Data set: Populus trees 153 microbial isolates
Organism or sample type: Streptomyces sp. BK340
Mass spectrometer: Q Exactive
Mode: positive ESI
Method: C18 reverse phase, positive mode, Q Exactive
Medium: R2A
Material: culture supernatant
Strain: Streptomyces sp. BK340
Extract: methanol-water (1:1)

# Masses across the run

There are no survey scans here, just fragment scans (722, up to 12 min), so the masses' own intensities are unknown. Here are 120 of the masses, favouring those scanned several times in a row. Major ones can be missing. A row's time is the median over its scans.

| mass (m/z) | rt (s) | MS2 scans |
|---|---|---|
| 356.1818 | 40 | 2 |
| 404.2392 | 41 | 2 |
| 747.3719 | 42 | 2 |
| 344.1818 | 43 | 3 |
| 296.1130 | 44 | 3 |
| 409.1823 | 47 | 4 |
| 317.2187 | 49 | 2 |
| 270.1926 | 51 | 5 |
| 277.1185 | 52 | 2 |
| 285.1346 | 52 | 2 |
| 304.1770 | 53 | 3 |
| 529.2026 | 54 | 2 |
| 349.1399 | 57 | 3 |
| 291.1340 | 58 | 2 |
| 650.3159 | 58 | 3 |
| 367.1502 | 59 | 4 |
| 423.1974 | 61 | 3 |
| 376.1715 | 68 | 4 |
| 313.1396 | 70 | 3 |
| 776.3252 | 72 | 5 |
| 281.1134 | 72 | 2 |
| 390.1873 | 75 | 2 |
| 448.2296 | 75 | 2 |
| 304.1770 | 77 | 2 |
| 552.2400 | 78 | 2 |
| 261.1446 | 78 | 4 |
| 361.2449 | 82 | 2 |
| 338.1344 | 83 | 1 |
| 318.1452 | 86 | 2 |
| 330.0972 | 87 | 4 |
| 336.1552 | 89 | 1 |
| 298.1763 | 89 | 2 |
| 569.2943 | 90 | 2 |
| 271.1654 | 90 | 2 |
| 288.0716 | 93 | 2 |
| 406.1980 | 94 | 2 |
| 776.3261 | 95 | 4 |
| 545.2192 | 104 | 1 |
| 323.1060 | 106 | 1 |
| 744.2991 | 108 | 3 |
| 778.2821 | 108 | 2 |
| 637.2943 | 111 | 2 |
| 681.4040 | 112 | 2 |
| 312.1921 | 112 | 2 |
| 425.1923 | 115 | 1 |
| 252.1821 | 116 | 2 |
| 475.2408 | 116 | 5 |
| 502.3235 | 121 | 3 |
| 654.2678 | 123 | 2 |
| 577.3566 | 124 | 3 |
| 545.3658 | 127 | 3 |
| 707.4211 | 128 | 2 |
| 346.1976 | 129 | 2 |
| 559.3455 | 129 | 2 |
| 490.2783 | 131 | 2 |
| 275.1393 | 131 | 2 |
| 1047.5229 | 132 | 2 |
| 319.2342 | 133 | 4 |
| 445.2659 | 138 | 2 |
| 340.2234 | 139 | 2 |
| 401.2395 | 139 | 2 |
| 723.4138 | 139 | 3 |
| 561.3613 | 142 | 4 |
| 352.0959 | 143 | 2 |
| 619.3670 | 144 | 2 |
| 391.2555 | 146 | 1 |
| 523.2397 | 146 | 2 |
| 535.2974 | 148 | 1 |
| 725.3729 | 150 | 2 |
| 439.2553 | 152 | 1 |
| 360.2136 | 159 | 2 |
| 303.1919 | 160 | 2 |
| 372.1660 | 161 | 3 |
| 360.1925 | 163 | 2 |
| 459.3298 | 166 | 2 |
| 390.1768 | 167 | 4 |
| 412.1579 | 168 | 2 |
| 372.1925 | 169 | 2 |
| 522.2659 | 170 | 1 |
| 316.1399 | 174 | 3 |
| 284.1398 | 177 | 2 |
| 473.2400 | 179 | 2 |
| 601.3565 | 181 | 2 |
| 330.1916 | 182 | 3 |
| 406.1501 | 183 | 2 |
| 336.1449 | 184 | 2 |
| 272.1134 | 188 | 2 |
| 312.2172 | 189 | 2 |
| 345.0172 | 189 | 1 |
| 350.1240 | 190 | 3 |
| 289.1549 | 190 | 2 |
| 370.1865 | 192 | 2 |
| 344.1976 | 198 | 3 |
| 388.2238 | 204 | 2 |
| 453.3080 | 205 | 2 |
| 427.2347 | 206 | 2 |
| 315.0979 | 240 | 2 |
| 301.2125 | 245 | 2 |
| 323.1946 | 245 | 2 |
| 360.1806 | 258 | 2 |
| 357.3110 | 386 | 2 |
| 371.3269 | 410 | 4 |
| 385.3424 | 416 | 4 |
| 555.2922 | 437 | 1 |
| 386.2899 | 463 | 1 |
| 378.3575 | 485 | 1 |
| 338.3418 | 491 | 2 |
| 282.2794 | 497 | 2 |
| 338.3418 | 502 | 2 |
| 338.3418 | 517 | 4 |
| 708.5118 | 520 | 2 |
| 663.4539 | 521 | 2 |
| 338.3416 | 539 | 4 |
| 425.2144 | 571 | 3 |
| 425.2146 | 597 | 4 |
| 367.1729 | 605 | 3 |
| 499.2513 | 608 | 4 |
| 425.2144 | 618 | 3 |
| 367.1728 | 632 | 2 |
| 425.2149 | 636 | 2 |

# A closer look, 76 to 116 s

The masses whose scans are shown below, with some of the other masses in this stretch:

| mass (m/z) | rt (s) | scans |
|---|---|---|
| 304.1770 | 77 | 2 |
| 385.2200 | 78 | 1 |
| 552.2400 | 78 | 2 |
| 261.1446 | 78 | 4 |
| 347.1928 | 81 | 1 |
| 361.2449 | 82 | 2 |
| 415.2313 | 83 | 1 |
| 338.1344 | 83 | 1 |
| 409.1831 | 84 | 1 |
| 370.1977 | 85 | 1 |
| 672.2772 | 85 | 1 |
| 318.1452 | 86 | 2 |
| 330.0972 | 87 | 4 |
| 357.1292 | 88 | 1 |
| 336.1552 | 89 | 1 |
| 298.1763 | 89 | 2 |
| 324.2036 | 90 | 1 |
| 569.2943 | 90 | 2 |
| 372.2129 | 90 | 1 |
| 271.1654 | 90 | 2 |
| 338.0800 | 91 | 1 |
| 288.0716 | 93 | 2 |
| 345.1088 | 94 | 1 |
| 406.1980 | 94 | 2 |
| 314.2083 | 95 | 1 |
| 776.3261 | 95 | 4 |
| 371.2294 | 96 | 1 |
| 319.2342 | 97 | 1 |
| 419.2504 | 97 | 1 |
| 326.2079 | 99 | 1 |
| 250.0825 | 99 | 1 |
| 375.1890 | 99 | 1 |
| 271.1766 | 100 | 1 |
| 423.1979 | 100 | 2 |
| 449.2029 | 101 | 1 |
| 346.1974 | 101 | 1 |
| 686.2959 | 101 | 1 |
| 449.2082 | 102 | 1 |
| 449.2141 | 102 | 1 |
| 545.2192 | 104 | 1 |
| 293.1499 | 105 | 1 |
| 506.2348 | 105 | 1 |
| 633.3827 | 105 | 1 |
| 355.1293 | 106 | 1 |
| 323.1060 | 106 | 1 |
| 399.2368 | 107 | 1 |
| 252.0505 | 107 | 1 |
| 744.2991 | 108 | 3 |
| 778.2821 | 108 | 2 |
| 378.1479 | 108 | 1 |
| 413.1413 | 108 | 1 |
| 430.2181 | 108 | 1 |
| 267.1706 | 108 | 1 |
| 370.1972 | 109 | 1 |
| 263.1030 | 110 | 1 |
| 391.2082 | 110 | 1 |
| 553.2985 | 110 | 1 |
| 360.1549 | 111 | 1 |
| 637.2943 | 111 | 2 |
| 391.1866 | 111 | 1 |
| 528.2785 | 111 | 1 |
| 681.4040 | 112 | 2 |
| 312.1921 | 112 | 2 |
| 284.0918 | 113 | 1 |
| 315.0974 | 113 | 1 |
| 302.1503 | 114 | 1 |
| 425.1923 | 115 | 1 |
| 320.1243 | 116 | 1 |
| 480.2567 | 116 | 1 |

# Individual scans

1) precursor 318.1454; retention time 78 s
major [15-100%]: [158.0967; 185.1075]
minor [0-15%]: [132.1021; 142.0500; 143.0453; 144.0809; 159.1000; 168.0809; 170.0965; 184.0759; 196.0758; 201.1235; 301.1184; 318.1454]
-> Likely formula C16H19N3O4 ([M+H]+, ion C16H20N3O4+). Confidence 0.99. Likely class: Harmala alkaloids.
Assigned peaks: m/z 318.1454 precursor | m/z 301.1184 C16H17N2O4+ loss of NH3 | m/z 196.0758 C13H10NO+ | m/z 185.1075 C12H13N2+ | m/z 184.0759 C12H10NO+ | m/z 170.0965 C12H12N+ | m/z 168.0809 C12H10N+ | m/z 158.0967 C11H12N+ | m/z 144.0809 C10H10N+ | m/z 143.0453 C5H7N2O3+ | m/z 142.0500 C6H8NO3+ | m/z 132.1021 C6H14NO2+
Ranked candidates for C16H19N3O4 [M+H]+: CC1NC(C(=O)NC(CO)C(=O)O)Cc2c1[nH]c1ccccc21 (in silico): 14% | not listed: 86%

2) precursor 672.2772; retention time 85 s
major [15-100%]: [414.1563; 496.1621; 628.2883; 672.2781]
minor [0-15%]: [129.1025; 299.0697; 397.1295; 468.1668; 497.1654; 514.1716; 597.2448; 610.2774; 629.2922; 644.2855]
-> Ranked ion formulas (unconfirmed): C33H42N3O12+ 0.39. Mass differences fit CO2 to 628.2883, C2H5NO2 to 597.2448. Small ions: 129.1025 C6H13N2O+.

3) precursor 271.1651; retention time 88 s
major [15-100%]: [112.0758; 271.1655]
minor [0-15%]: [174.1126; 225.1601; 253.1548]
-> Likely formula C13H22N2O4 ([M+H]+, ion C13H23N2O4+). Confidence 0.98. Likely class: Carboxylic acids and derivatives.
Assigned peaks: m/z 271.1655 precursor | m/z 253.1548 C13H21N2O3+ loss of H2O | m/z 225.1601 C12H21N2O2+ loss of CH2O2 | m/z 174.1126 C8H16NO3+ loss of C5H7NO | m/z 112.0758 C6H10NO+

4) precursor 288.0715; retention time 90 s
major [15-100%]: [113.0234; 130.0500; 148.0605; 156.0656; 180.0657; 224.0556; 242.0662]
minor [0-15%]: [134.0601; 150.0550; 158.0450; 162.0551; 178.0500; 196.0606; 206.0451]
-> The ion is C11H14NO8+. Confidence 1.00. Likely class: Carboxylic acids and derivatives.
Assigned peaks: m/z 242.0662 C10H12NO6+ loss of CH2O2 | m/z 224.0556 C10H10NO5+ loss of CH2O2 + H2O | m/z 206.0451 C10H8NO4+ | m/z 196.0606 C9H10NO4+ loss of C2H4O4 | m/z 180.0657 C9H10NO3+ | m/z 178.0500 C9H8NO3+ | m/z 162.0551 C9H8NO2+ | m/z 158.0450 C6H8NO4+ | m/z 156.0656 C7H10NO3+ | m/z 150.0550 C8H8NO2+ | m/z 148.0605 C5H10NO4+ | m/z 134.0601 C8H8NO+ | m/z 130.0500 C5H8NO3+ | m/z 113.0234 C5H5O3+

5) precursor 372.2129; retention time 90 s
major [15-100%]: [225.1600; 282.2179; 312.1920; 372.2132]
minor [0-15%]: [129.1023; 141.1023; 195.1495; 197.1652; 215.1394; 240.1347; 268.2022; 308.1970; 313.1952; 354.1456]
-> Likely formula C17H29N3O6 ([M+H]+, ion C17H30N3O6+). Confidence 0.84.
Assigned peaks: m/z 372.2132 precursor | m/z 312.1920 C15H26N3O4+ loss of C2H4O2 | m/z 308.1970 C16H26N3O3+ loss of CH2O2 + H2O | m/z 282.2179 C15H28N3O2+ loss of C2H2O4 | m/z 268.2022 C14H26N3O2+ | m/z 240.1347 C11H18N3O3+ | m/z 225.1600 C12H21N2O2+ | m/z 215.1394 C10H19N2O3+ | m/z 197.1652 C11H21N2O+ | m/z 195.1495 C11H19N2O+ | m/z 141.1023 C7H13N2O+ | m/z 129.1023 C6H13N2O+

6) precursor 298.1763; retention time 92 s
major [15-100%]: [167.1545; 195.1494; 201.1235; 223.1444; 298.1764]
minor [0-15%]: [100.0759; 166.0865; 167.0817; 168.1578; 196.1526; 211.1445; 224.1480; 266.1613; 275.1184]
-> Best ion formula, uncertain: C14H24N3O4+. Confidence 0.52.
Assigned peaks: m/z 298.1764 precursor | m/z 223.1444 C12H19N2O2+ loss of C2H5NO2 | m/z 211.1445 C11H19N2O2+ loss of C3H5NO2 | m/z 195.1494 C11H19N2O+ | m/z 167.1545 C10H19N2+ | m/z 167.0817 C8H11N2O2+ | m/z 166.0865 C9H12NO2+ | m/z 100.0759 C5H10NO+

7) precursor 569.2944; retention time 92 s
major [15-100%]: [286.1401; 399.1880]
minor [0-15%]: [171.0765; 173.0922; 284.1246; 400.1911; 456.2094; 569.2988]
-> Best ion formula, uncertain: C25H41N6O9+. Confidence 0.69.
Assigned peaks: m/z 569.2988 precursor | m/z 456.2094 C19H30N5O8+ | m/z 399.1880 C17H27N4O7+ | m/z 286.1401 C12H20N3O5+ | m/z 284.1246 C12H18N3O5+ | m/z 173.0922 C7H13N2O3+ | m/z 171.0765 C7H11N2O3+

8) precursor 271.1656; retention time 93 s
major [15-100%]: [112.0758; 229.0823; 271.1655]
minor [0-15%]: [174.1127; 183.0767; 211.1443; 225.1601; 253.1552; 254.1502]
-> Likely formula C13H22N2O4 ([M+H]+, ion C13H23N2O4+). Confidence 0.98. Likely class: Carboxylic acids and derivatives.
Assigned peaks: m/z 271.1655 precursor | m/z 253.1552 C13H21N2O3+ loss of H2O | m/z 225.1601 C12H21N2O2+ loss of CH2O2 | m/z 211.1443 C11H19N2O2+ loss of C2H4O2 | m/z 183.0767 C8H11N2O3+ loss of C5H12O | m/z 174.1127 C8H16NO3+ loss of C5H7NO | m/z 112.0758 C6H10NO+

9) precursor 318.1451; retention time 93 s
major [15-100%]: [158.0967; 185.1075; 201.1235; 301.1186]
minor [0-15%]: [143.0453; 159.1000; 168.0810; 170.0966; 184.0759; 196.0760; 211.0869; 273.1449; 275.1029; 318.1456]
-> Likely formula C16H19N3O4 ([M+H]+, ion C16H20N3O4+). Confidence 0.97. Likely class: Harmala alkaloids.
Assigned peaks: m/z 318.1456 precursor | m/z 301.1186 C16H17N2O4+ loss of NH3 | m/z 275.1029 C14H15N2O4+ loss of C2H5N | m/z 211.0869 C13H11N2O+ | m/z 196.0760 C13H10NO+ | m/z 185.1075 C12H13N2+ | m/z 184.0759 C12H10NO+ | m/z 170.0966 C12H12N+ | m/z 168.0810 C12H10N+ | m/z 158.0967 C11H12N+ | m/z 143.0453 C5H7N2O3+
Ranked candidates for C16H19N3O4 [M+H]+: CC1NC(C(=O)NC(CO)C(=O)O)Cc2c1[nH]c1ccccc21 (in silico): 14% | not listed: 86%

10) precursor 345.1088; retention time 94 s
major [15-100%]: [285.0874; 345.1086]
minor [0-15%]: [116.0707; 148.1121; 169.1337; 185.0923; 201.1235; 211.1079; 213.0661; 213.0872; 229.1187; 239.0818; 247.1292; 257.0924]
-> Ranked ion formulas (unconfirmed): C12H22N2NaO6S+ 0.15. Mass differences fit C2H4O2 to 285.0874, C5H8O4 to 213.0661. Small ions: 148.1121 C10H14N+, 116.0707 C5H10NO2+.

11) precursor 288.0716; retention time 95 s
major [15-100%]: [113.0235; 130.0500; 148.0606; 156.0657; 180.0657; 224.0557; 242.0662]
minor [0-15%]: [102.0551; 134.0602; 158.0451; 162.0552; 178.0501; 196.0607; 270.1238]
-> The ion is C11H14NO8+. Confidence 1.00. Likely class: Carboxylic acids and derivatives.
Assigned peaks: m/z 242.0662 C10H12NO6+ loss of CH2O2 | m/z 224.0557 C10H10NO5+ loss of CH2O2 + H2O | m/z 196.0607 C9H10NO4+ loss of C2H4O4 | m/z 180.0657 C9H10NO3+ | m/z 178.0501 C9H8NO3+ | m/z 162.0552 C9H8NO2+ | m/z 158.0451 C6H8NO4+ | m/z 156.0657 C7H10NO3+ | m/z 148.0606 C5H10NO4+ | m/z 134.0602 C8H8NO+ | m/z 130.0500 C5H8NO3+ | m/z 113.0235 C5H5O3+ | m/z 102.0551 C4H8NO2+

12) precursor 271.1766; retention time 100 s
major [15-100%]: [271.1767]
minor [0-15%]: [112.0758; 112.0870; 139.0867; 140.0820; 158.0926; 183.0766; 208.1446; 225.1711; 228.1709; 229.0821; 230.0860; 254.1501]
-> Mass differences fit NH3 to 254.1501, HNCO to 228.1709, CH2O2 to 225.1711. Small ions: 158.0926 C6H12N3O2+, 140.0820 C6H10N3O+, 139.0867 C7H11N2O+, 112.0870 C5H10N3+, 112.0758 C6H10NO+.

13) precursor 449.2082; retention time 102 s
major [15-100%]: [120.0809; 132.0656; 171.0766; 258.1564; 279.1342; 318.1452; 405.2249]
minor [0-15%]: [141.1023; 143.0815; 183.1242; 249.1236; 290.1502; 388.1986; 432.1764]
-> Small ions: 171.0766 C7H11N2O3+, 143.0815 C6H11N2O2+, 141.1023 C7H13N2O+, 132.0656 C5H10NO3+, 120.0809 C8H10N+. Possible markers: 120.0809 (phenylalanine immonium).

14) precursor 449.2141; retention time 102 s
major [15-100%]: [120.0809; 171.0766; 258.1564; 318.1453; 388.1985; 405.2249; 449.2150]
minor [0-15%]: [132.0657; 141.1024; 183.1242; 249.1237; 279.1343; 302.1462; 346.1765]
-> Likely formula C20H28N6O6 ([M+H]+, ion C20H29N6O6+). Confidence 0.79.
Assigned peaks: m/z 449.2150 precursor | m/z 405.2249 C19H29N6O4+ loss of CO2 | m/z 388.1985 C19H26N5O4+ loss of CH3NO2 | m/z 346.1765 C18H24N3O4+ | m/z 318.1453 C16H20N3O4+ | m/z 302.1462 C11H20N5O5+ | m/z 279.1343 C14H19N2O4+ | m/z 258.1564 C10H20N5O3+ | m/z 249.1237 C13H17N2O3+ | m/z 183.1242 C8H15N4O+ | m/z 171.0766 C7H11N2O3+ | m/z 141.1024 C7H13N2O+ | m/z 132.0657 C5H10NO3+ | m/z 120.0809 C8H10N+

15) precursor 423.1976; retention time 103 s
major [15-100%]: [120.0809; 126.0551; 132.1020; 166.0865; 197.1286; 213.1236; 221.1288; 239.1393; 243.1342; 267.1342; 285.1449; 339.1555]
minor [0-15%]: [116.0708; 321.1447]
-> Ranked ion formulas (unconfirmed): C17H31N2O10+ 0.63. Under C17H31N2O10+: assigned ions: 339.1555 C16H23N2O6+, 321.1447 C16H21N2O5+, 285.1449 C13H21N2O5+, 243.1342 C11H19N2O4+, 239.1393 C12H19N2O3+, 221.1288 C12H17N2O2+, 213.1236 C10H17N2O3+, 197.1286 C10H17N2O2+, 166.0865 C9H12NO2+, 132.1020 C6H14NO2+, 126.0551 C6H8NO2+, 120.0809 C8H10N+, 116.0708 C5H10NO2+. Mass differences fit C6H12O6 to 243.1342.

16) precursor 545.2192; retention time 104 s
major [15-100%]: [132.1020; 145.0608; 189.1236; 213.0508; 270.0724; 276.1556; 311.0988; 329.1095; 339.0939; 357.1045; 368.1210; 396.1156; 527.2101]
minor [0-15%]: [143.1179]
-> Likely formula C21H32N6O11 ([M+H]+, ion C21H33N6O11+). Confidence 0.82.
Assigned peaks: m/z 527.2101 C21H31N6O10+ loss of H2O | m/z 396.1156 C15H18N5O8+ | m/z 368.1210 C14H18N5O7+ | m/z 357.1045 C13H17N4O8+ | m/z 339.0939 C13H15N4O7+ | m/z 329.1095 C12H17N4O7+ | m/z 276.1556 C11H22N3O5+ | m/z 270.0724 C10H12N3O6+ | m/z 213.0508 C8H9N2O5+ | m/z 189.1236 C8H17N2O3+ | m/z 145.0608 C5H9N2O3+ | m/z 143.1179 C7H15N2O+ | m/z 132.1020 C6H14NO2+

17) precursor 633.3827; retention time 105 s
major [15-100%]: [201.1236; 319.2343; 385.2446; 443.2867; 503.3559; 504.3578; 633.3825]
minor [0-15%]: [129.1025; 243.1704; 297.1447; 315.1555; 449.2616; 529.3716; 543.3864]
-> Ranked ion formulas (unconfirmed): C28H53N6O10+ 0.64. If right, neutral C28H52N6O10, [M+H]+. Under C28H53N6O10+: assigned ions: 543.3864 C26H51N6O6+, 503.3559 C23H47N6O6+, 449.2616 C19H37N4O8+, 319.2343 C14H31N4O4+, 297.1447 C14H21N2O5+, 243.1704 C12H23N2O3+, 129.1025 C6H13N2O+.

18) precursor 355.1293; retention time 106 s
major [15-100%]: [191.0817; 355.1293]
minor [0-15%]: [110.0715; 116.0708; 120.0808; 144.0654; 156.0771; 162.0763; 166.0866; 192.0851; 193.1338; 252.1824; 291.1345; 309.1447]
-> Best ion formula, uncertain: C14H24N2NaO5S+. Another ion of the same compound would help confirm this. Confidence 0.52.
Assigned peaks: m/z 355.1293 precursor | m/z 193.1338 C11H17N2O+ | m/z 191.0817 C10H11N2O2+ | m/z 166.0866 C9H12NO2+ | m/z 162.0763 C6H12NO4+ | m/z 144.0654 C6H10NO3+ | m/z 120.0808 C8H10N+ | m/z 116.0708 C5H10NO2+

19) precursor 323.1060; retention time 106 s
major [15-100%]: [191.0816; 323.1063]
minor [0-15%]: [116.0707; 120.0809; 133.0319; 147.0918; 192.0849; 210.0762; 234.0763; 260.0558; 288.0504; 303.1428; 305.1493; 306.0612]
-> Ranked ion formulas (unconfirmed): C15H19N2O4S+ 0.58. If right, neutral C15H18N2O4S, [M+H]+. Under C15H19N2O4S+: assigned product ions: 234.0763 C12H12NO4+, 210.0762 C10H12NO4+, 191.0816 C10H11N2O2+, 147.0918 C9H11N2+, 133.0319 C5H9O2S+, 120.0809 C8H10N+, 116.0707 C5H10NO2+.

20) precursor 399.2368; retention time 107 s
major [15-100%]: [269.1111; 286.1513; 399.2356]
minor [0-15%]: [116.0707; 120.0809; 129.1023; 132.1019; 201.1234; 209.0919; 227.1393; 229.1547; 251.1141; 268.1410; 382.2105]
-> Best ion formula, uncertain: C17H31N6O5+. Confidence 0.64.
Assigned peaks: m/z 399.2356 precursor | m/z 286.1513 C11H20N5O4+ | m/z 269.1111 C10H15N5O4+• | m/z 268.1410 C11H18N5O3+ | m/z 251.1141 C11H15N4O3+ | m/z 229.1547 C11H21N2O3+ | m/z 227.1393 C11H19N2O3+ | m/z 209.0919 C10H13N2O3+ | m/z 132.1019 C6H14NO2+ | m/z 129.1023 C6H13N2O+ | m/z 120.0809 C8H10N+ | m/z 116.0707 C5H10NO2+

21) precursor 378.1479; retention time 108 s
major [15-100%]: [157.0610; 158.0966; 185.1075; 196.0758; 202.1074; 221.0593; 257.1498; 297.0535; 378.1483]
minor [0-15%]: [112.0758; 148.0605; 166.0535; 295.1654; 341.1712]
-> Likely formula C18H23N3O4S ([M+H]+, ion C18H24N3O4S+). Confidence 0.85.
Assigned peaks: m/z 378.1483 precursor | m/z 257.1498 C12H21N2O4+ | m/z 202.1074 C9H16NO4+ | m/z 185.1075 C12H13N2+ | m/z 166.0535 C5H12NO3S+ | m/z 158.0966 C11H12N+ | m/z 157.0610 C6H9N2O3+ | m/z 148.0605 C5H10NO4+ | m/z 112.0758 C6H10NO+
Ranked candidates for C18H23N3O4S [M+H]+: CC1NC(C(=O)NC(CC[S+](C)[O-])C(=O)O)Cc2c1[nH]c1ccccc21 (in silico): 10% | not listed: 90%

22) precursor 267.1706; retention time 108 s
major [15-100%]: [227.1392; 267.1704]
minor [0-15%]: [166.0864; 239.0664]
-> Likely formula C14H22N2O3 ([M+H]+, ion C14H23N2O3+). Confidence 0.73.
Assigned peaks: m/z 267.1704 precursor | m/z 227.1392 C11H19N2O3+ loss of C3H4 | m/z 166.0864 C9H12NO2+
Ranked candidates for C14H22N2O3 [M+H]+: practolol, CC(=O)Nc1ccc(OCC(O)CNC(C)C)cc1: 11% | not listed: 89%

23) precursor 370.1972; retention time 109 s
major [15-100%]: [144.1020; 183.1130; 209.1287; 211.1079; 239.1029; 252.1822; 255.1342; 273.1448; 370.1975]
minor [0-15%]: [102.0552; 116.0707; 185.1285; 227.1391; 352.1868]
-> Likely formula C17H27N3O6 ([M+H]+, ion C17H28N3O6+). Confidence 0.91.
Assigned peaks: m/z 370.1975 precursor | m/z 352.1868 C17H26N3O5+ loss of H2O | m/z 273.1448 C12H21N2O5+ loss of C5H7NO | m/z 255.1342 C12H19N2O4+ | m/z 239.1029 C11H15N2O4+ | m/z 227.1391 C11H19N2O3+ | m/z 211.1079 C10H15N2O3+ | m/z 209.1287 C11H17N2O2+ | m/z 185.1285 C9H17N2O2+ | m/z 183.1130 C9H15N2O2+ | m/z 144.1020 C7H14NO2+ | m/z 116.0707 C5H10NO2+ | m/z 102.0552 C4H8NO2+

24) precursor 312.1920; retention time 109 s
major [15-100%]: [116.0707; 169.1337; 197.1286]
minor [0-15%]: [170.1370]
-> Tentatively Pro-Val-Pro, CC(C)C(NC(=O)C1CCCN1)C(=O)N1CCCC1C(=O)O or a related isomer (C15H25N3O4, [M+H]+). Confidence 0.52. Likely class: Carboxylic acids and derivatives.
Assigned peaks: m/z 197.1286 C10H17N2O2+ | m/z 169.1337 C9H17N2O+ | m/z 116.0707 C5H10NO2+
Ranked candidates for C15H25N3O4 [M+H]+: Pro-Val-Pro, CC(C)C(NC(=O)C1CCCN1)C(=O)N1CCCC1C(=O)O: 30% | Val-pro-pro, CC(C)C(N)C(=O)N1CCCC1C(=O)N1CCCC1C(=O)O: 11% | not listed: 59%

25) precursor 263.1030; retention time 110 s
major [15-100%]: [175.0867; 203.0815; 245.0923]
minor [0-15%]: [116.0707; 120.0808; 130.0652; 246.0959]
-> Tentatively O=C(O)CC1NC(=O)C(Cc2ccccc2)NC1=O or a related isomer (C13H14N2O4, [M+H]+). Confidence 0.65. Likely class: Carboxylic acids and derivatives.
Assigned peaks: m/z 245.0923 C13H13N2O3+ loss of H2O | m/z 203.0815 C11H11N2O2+ loss of C2H4O2 | m/z 175.0867 C10H11N2O+ loss of C3H4O3 | m/z 130.0652 C9H8N+ | m/z 120.0808 C8H10N+ | m/z 116.0707 C5H10NO2+

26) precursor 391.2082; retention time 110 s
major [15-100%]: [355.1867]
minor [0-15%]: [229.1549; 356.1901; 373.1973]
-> Likely formula C17H30N2O8 ([M+H]+, ion C17H31N2O8+). Confidence 0.98. Likely class: Carboxylic acids and derivatives.
Assigned peaks: m/z 373.1973 C17H29N2O7+ loss of H2O | m/z 355.1867 C17H27N2O6+ loss of 2 H2O | m/z 229.1549 C11H21N2O3+
Ranked candidates for C17H30N2O8 [M+H]+: CC(C)CC(NC(=O)C1CCCN1CC(=O)C(O)C(O)C(O)CO)C(=O)O (in silico): 11% | CCC(C)C(NC(=O)C1CCCN1CC(=O)C(O)C(O)C(O)CO)C(=O)O (in silico): 3% | not listed: 86%

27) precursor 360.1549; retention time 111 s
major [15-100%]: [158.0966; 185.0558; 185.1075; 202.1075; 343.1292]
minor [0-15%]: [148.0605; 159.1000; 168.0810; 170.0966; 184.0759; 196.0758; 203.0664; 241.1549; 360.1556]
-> Likely formula C18H21N3O5 ([M+H]+, ion C18H22N3O5+). Confidence 0.98.
Assigned peaks: m/z 360.1556 precursor | m/z 343.1292 C18H19N2O5+ loss of NH3 | m/z 203.0664 C7H11N2O5+ | m/z 202.1075 C9H16NO4+ | m/z 196.0758 C13H10NO+ | m/z 185.1075 C12H13N2+ | m/z 185.0558 C7H9N2O4+ | m/z 184.0759 C12H10NO+ | m/z 170.0966 C12H12N+ | m/z 168.0810 C12H10N+ | m/z 158.0966 C11H12N+ | m/z 148.0605 C5H10NO4+
Ranked candidates for C18H21N3O5 [M+H]+: CC1NC(C(=O)NC(CCC(=O)O)C(=O)O)Cc2c1[nH]c1ccccc21 (in silico): 14% | not listed: 86%

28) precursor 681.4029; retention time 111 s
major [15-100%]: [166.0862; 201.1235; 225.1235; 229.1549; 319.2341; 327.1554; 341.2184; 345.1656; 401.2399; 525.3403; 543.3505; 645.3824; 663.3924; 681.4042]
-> Mass differences fit H2O to 663.3924, 2 H2O to 645.3824.

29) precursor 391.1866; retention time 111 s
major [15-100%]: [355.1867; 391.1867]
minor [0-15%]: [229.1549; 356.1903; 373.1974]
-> Best ion formula, uncertain: C20H27N2O6+. Another ion of the same compound would help confirm this.

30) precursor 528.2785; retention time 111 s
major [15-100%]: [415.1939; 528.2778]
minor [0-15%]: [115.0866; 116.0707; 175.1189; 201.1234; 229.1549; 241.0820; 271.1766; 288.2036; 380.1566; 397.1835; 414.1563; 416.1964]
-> Likely formula C22H37N7O8 ([M+H]+, ion C22H38N7O8+). Confidence 0.77.
Assigned peaks: m/z 528.2778 precursor | m/z 415.1939 C16H27N6O7+ | m/z 397.1835 C16H25N6O6+ | m/z 380.1566 C16H22N5O6+ | m/z 288.2036 C12H26N5O3+ | m/z 271.1766 C12H23N4O3+ | m/z 241.0820 C10H13N2O5+ | m/z 229.1549 C11H21N2O3+ | m/z 175.1189 C6H15N4O2+ | m/z 116.0707 C5H10NO2+ | m/z 115.0866 C5H11N2O+

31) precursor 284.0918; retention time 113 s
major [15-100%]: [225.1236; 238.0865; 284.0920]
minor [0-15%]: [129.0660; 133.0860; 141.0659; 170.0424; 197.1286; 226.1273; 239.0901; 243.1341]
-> Likely formula C16H13NO4 ([M+H]+, ion C16H14NO4+).

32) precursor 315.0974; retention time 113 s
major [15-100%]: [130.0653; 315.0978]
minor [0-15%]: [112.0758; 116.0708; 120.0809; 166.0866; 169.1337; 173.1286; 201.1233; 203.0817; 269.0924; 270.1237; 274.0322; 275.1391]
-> Formula C16H14N2O5 ([M+H]+), rings plus double bonds: 11. No structure assigned.
Assigned peaks: m/z 315.0978 precursor | m/z 269.0924 C15H13N2O3+ loss of CH2O2 | m/z 203.0817 C11H11N2O2+ | m/z 130.0653 C9H8N+ | m/z 120.0809 C8H10N+ | m/z 112.0758 C6H10NO+

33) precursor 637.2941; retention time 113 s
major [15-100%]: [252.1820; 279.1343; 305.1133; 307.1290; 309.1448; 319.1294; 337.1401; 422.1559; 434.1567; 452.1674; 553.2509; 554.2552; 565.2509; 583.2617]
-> Mass differences fit 3 H2O to 583.2617.

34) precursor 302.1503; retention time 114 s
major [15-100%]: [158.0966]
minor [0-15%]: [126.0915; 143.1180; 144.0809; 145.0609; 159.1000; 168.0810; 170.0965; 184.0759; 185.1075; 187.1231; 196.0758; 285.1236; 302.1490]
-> Likely formula C16H19N3O3 ([M+H]+, ion C16H20N3O3+). Confidence 0.98.
Assigned peaks: m/z 302.1490 precursor | m/z 285.1236 C16H17N2O3+ loss of NH3 | m/z 196.0758 C13H10NO+ | m/z 187.1231 C12H15N2+ | m/z 185.1075 C12H13N2+ | m/z 184.0759 C12H10NO+ | m/z 170.0965 C12H12N+ | m/z 168.0810 C12H10N+ | m/z 158.0966 C11H12N+ | m/z 145.0609 C5H9N2O3+ | m/z 144.0809 C10H10N+ | m/z 143.1180 C7H15N2O+ | m/z 126.0915 C7H12NO+
Ranked candidates for C16H19N3O3 [M+H]+: CC(NC(=O)C1Cc2c([nH]c3ccccc23)C(C)N1)C(=O)O (in silico): 16% | not listed: 84%

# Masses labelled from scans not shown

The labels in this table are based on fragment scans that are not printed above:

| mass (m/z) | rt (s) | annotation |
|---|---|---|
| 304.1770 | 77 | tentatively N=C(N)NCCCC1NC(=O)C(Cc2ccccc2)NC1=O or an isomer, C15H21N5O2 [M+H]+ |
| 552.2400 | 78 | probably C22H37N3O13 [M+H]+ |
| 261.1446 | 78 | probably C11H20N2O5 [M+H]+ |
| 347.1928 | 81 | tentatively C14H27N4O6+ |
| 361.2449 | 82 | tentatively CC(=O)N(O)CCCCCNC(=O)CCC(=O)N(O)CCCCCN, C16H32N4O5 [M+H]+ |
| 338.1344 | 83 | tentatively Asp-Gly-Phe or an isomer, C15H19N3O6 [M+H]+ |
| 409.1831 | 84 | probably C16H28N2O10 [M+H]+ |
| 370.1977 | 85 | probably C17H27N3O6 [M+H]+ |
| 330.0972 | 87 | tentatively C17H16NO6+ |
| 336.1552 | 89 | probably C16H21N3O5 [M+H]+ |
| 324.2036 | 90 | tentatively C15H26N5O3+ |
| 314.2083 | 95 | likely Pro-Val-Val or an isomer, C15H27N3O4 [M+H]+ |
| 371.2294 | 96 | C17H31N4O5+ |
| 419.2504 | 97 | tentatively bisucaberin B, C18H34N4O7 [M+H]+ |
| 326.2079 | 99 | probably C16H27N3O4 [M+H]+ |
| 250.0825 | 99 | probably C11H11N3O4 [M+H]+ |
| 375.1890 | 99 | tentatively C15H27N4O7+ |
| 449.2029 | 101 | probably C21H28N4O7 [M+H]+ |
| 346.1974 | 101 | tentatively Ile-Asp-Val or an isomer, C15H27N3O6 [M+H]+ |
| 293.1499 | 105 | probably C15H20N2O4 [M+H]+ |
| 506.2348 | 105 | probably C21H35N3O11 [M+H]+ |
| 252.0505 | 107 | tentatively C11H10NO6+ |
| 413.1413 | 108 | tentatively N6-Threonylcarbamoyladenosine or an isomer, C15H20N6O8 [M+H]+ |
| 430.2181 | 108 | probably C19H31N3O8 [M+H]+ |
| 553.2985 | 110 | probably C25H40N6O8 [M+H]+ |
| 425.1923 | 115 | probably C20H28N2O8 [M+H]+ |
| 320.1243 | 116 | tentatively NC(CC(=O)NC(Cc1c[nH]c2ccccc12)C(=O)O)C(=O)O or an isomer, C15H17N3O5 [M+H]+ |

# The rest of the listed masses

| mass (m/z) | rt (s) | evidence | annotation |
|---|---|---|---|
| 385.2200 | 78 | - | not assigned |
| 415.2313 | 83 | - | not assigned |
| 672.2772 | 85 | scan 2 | not assigned |
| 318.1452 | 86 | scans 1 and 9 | probably C16H19N3O4 [M+H]+ |
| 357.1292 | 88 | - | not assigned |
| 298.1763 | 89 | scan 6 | tentatively C14H24N3O4+ |
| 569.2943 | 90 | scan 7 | tentatively C25H41N6O9+ |
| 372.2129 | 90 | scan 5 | probably C17H29N3O6 [M+H]+ |
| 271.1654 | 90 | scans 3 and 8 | probably C13H22N2O4 [M+H]+ |
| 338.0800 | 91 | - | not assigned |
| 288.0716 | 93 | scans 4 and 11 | C11H14NO8+ |
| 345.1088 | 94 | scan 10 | not assigned |
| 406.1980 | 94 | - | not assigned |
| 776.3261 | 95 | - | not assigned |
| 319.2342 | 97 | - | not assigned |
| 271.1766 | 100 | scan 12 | not assigned |
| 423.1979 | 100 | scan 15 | not assigned |
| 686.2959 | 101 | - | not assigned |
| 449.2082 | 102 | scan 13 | not assigned |
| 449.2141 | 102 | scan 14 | probably C20H28N6O6 [M+H]+ |
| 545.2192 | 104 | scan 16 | probably C21H32N6O11 [M+H]+ |
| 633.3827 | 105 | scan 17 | not assigned |
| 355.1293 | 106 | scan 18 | tentatively C14H24N2NaO5S+ |
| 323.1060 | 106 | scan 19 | not assigned |
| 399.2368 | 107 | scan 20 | tentatively C17H31N6O5+ |
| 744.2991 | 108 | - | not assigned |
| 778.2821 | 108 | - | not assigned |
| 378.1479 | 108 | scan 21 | probably C18H23N3O4S [M+H]+ |
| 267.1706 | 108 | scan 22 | probably C14H22N2O3 [M+H]+ |
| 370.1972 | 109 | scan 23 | probably C17H27N3O6 [M+H]+ |
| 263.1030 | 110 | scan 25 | tentatively O=C(O)CC1NC(=O)C(Cc2ccccc2)NC1=O or an isomer, C13H14N2O4 [M+H]+ |
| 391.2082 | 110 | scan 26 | probably C17H30N2O8 [M+H]+ |
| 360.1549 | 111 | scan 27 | probably C18H21N3O5 [M+H]+ |
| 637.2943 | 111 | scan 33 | not assigned |
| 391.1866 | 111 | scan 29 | tentatively C20H27N2O6+ |
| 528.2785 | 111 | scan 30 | probably C22H37N7O8 [M+H]+ |
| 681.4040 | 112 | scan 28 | not assigned |
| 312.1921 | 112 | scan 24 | tentatively Pro-Val-Pro or an isomer, C15H25N3O4 [M+H]+ |
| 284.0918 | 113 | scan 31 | probably C16H13NO4 [M+H]+ |
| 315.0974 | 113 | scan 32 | probably C16H14N2O5 [M+H]+ |
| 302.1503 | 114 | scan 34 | probably C16H19N3O3 [M+H]+ |
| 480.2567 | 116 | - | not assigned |